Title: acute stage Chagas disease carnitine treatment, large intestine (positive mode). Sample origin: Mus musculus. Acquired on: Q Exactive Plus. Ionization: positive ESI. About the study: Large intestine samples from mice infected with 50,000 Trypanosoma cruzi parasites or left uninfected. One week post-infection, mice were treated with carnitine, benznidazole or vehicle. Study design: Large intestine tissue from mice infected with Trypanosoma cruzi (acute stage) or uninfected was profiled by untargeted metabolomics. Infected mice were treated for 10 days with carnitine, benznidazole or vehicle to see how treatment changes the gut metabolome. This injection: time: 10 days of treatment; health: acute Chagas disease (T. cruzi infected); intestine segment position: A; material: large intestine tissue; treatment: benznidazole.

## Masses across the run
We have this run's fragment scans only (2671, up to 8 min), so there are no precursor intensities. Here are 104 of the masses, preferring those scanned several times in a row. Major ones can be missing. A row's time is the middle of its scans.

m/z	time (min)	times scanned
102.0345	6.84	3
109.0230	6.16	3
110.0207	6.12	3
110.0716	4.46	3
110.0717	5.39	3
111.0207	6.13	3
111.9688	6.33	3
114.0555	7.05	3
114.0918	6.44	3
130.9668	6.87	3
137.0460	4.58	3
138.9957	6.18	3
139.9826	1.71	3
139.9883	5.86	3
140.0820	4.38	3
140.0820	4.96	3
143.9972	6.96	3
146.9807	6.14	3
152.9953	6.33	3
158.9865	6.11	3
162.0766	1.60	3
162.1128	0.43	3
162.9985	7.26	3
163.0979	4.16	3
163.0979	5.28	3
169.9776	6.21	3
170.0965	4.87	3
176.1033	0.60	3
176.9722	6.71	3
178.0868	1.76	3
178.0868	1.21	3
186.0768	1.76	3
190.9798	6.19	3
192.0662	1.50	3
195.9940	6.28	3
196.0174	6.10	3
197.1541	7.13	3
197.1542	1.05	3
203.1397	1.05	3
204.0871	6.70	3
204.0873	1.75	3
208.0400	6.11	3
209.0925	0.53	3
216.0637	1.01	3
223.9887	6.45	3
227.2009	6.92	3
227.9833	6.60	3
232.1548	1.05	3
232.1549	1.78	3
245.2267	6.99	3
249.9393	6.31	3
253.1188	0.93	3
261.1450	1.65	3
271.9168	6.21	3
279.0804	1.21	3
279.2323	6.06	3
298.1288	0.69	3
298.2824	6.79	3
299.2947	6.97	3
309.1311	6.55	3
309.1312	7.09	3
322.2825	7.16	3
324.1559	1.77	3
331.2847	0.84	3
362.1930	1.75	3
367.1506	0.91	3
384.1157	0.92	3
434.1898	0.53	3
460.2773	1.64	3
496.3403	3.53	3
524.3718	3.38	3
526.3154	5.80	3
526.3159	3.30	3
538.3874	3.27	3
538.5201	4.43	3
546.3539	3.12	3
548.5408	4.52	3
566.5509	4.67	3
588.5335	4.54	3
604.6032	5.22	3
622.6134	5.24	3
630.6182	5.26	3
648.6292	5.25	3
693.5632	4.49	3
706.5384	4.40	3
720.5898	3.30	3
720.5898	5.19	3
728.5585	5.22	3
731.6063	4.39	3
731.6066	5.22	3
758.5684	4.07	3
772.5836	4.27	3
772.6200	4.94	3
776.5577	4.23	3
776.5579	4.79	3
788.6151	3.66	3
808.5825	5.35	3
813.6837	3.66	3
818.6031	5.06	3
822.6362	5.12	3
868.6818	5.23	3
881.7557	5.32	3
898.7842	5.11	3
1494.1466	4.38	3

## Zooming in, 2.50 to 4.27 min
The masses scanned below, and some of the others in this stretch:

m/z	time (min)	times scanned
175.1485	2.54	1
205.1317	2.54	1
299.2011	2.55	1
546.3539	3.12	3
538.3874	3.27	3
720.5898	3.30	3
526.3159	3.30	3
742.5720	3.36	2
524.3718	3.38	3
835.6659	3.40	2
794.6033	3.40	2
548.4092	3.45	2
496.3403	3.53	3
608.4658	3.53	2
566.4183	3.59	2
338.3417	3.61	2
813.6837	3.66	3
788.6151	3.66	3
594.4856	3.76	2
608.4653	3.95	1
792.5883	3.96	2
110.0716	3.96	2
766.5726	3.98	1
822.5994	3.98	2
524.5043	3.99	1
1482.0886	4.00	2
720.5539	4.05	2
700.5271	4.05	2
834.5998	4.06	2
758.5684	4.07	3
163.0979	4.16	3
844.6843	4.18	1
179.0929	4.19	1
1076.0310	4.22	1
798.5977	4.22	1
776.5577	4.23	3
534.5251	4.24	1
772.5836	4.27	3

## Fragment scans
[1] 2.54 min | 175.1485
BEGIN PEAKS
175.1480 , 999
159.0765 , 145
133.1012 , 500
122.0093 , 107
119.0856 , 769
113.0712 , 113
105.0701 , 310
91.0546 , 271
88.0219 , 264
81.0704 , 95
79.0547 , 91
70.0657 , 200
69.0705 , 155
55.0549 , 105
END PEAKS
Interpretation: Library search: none. No confident formula. Neutral losses: C3H6 to 133.1012, C4H8 to 119.0856. By mass alone: 133.1012 C10H13+, 119.0856 C9H11+, 105.0701 C8H9+, 91.0546 C7H7+, 69.0705 C5H9+. Possible markers: 91.0546 (benzyl or tropylium).

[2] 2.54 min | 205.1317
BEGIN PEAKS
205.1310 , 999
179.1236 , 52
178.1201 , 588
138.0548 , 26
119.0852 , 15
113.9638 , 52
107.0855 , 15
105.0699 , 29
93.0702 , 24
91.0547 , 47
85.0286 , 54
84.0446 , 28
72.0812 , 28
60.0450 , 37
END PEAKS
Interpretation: Ion formula C10H18N2NaO+; adduct and structure open. A better scan would help confirm this.

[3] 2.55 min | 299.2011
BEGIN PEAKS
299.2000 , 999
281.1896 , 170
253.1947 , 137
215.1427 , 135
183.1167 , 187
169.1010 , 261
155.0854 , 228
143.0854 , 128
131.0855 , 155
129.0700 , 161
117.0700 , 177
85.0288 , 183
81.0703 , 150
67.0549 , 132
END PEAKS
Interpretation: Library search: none. No confident formula. By mass alone: 169.1010 C13H13+, 155.0854 C12H11+, 129.0700 C10H9+, 117.0700 C9H9+, 85.0288 C4H5O2+.

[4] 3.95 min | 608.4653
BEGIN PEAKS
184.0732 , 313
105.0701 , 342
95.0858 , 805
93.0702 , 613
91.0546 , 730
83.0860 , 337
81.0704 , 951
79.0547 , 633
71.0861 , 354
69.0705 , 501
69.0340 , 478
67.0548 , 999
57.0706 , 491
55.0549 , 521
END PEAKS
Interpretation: Peaks explained: 95.0858 C7H11+, 93.0702 C7H9+, 91.0546 C7H7+, 81.0704 C6H9+, 79.0547 C6H7+, 67.0548 C5H7+. [M+H]+ of LPC 24:0, C32H66NO7P (rule-based lipid annotation). Branching and the place of the chain on the backbone are not determined.

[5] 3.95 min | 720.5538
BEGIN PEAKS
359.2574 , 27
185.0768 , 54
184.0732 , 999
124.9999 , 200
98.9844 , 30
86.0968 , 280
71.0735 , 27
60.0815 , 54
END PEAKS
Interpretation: Peaks explained: 184.0732 C5H15NO4P+, 124.9999 C2H6O4P+, 86.0968 C5H12N+. phosphatidylcholine; PC 31:0; C39H78NO8P; [M+H]+.

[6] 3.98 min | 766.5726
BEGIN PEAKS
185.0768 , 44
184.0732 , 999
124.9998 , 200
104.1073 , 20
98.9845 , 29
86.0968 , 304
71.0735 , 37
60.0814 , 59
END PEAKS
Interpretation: Fragments: 184.0732 C5H15NO4P+, 124.9998 C2H6O4P+, 86.0968 C5H12N+. Level 3: PC O-36:5 | C44H80NO7P | [M+H]+. Sum composition; the individual chains are not resolved.

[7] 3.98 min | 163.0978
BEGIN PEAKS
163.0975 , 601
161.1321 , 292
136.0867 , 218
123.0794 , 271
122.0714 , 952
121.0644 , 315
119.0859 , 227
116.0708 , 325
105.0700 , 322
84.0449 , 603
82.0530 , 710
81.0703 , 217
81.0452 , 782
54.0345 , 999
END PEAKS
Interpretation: Fragment formulas: 122.0714 C6H8N3+, 54.0345 C3H4N+. Ion formula C8H11N4+; adduct and structure open.

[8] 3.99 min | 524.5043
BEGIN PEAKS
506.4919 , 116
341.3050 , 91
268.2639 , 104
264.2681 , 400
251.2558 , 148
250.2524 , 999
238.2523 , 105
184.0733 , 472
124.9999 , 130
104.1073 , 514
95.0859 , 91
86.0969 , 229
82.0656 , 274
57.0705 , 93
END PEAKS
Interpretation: Assigned ions: 264.2681 C18H34N+, 250.2524 C17H32N+, 82.0656 C5H8N+. [M+H]+ of Cer 33:1;O2, C33H65NO3 (rule-based lipid annotation). Sum composition; the individual chains are not resolved.

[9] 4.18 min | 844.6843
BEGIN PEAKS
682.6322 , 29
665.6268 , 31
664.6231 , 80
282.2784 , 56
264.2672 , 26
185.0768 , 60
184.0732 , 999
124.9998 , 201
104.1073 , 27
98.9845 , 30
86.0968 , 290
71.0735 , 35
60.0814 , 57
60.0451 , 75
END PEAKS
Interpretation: Peaks explained: 184.0732 C5H15NO4P+, 124.9998 C2H6O4P+, 86.0968 C5H12N+. Fragments are those of a phosphatidylcholine. Mass fits PC 40:1, C48H94NO8P, as [M+H]+.

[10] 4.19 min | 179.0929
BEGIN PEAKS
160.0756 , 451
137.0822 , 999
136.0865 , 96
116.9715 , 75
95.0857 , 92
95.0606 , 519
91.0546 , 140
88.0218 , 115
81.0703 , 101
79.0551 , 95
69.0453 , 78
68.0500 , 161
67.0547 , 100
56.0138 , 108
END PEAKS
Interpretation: Fragments: 137.0822 C6H9N4+, 95.0606 C5H7N2+, 68.0500 C4H6N+, 56.0138 C2H2NO+. Ion formula C8H11N4O+; adduct and structure open.
Structure candidates for C8H10N4O [M+H]+, most likely first: 5-methyl-3-[(4-methylpyrazol-1-yl)methyl]-1,2,4-oxadiazole, Cc1cnn(Cc2noc(C)n2)c1 0.07; 5-methyl-3-[(5-methylpyrazol-1-yl)methyl]-1,2,4-oxadiazole, Cc1nc(Cn2nccc2C)no1 0.05; not listed 0.88

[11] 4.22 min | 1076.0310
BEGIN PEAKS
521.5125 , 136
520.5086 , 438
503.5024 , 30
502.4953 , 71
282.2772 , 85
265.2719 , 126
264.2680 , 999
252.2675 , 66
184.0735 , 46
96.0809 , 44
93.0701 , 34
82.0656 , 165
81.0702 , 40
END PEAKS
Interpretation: Peaks explained: 264.2680 C18H34N+, 96.0809 C6H10N+, 82.0656 C5H8N+. Ion formula C68H135N2O6+; adduct and structure open. Likely class: Sphingolipids.

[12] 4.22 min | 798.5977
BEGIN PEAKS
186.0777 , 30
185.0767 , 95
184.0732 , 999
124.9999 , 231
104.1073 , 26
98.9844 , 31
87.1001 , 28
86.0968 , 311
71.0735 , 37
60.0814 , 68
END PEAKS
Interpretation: Peaks explained: 184.0732 C5H15NO4P+, 124.9999 C2H6O4P+, 86.0968 C5H12N+, 60.0814 C3H10N+. Ion formula C45H85NO8P+; adduct and structure open. Likely class: Glycerophospholipids.

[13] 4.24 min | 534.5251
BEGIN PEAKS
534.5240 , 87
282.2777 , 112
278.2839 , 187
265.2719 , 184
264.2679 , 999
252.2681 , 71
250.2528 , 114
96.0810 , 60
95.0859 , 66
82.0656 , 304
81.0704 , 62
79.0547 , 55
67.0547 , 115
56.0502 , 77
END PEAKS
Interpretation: Assigned product ions: 278.2839 C19H36N+, 264.2679 C18H34N+, 82.0656 C5H8N+. Fragments are those of a ceramide. Mass fits Cer 18:1;O2/17:0, C35H69NO3, as [M+H-H2O]+.

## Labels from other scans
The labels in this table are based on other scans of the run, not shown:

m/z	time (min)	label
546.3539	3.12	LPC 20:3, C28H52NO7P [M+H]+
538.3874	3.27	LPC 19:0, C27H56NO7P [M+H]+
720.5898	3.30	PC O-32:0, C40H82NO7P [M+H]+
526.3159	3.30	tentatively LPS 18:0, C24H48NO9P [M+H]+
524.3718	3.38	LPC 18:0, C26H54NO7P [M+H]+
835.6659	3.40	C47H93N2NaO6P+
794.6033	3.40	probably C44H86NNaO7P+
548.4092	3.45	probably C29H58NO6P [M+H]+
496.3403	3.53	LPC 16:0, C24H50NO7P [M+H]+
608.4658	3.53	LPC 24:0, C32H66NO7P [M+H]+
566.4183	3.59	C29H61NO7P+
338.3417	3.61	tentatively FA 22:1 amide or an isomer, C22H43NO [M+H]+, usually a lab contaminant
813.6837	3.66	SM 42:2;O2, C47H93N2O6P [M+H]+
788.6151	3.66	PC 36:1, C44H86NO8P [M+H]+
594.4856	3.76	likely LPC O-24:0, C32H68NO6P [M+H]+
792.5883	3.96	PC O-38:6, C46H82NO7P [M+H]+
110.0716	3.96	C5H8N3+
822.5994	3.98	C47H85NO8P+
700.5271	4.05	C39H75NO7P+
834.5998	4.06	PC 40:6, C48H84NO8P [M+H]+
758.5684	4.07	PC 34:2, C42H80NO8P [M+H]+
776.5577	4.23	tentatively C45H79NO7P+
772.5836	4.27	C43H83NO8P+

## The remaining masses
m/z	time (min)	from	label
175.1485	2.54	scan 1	no label
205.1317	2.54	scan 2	probably C10H18N2NaO+
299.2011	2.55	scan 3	no label
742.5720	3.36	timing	probably [M+Na]+ of the molecule that gives 720.5898 (PC O-32:0)
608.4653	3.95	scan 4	LPC 24:0, C32H66NO7P [M+H]+
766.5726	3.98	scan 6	PC O-36:5, C44H80NO7P [M+H]+
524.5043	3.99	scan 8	Cer 33:1;O2, C33H65NO3 [M+H]+
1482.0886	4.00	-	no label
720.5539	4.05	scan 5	PC 31:0, C39H78NO8P [M+H]+
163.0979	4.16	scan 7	C8H11N4+
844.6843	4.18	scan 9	PC 40:1, C48H94NO8P [M+H]+
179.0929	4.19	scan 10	C8H11N4O+
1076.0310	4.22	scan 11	C68H135N2O6+
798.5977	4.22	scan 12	C45H85NO8P+
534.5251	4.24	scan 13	Cer 18:1;O2/17:0, C35H69NO3 [M+H-H2O]+

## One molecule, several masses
- At 3.30 min, 2 masses probably come from one molecule, PC O-32:0 (C40H82NO7P): 720.5898 [M+H]+ and 742.5720 [M+Na]+.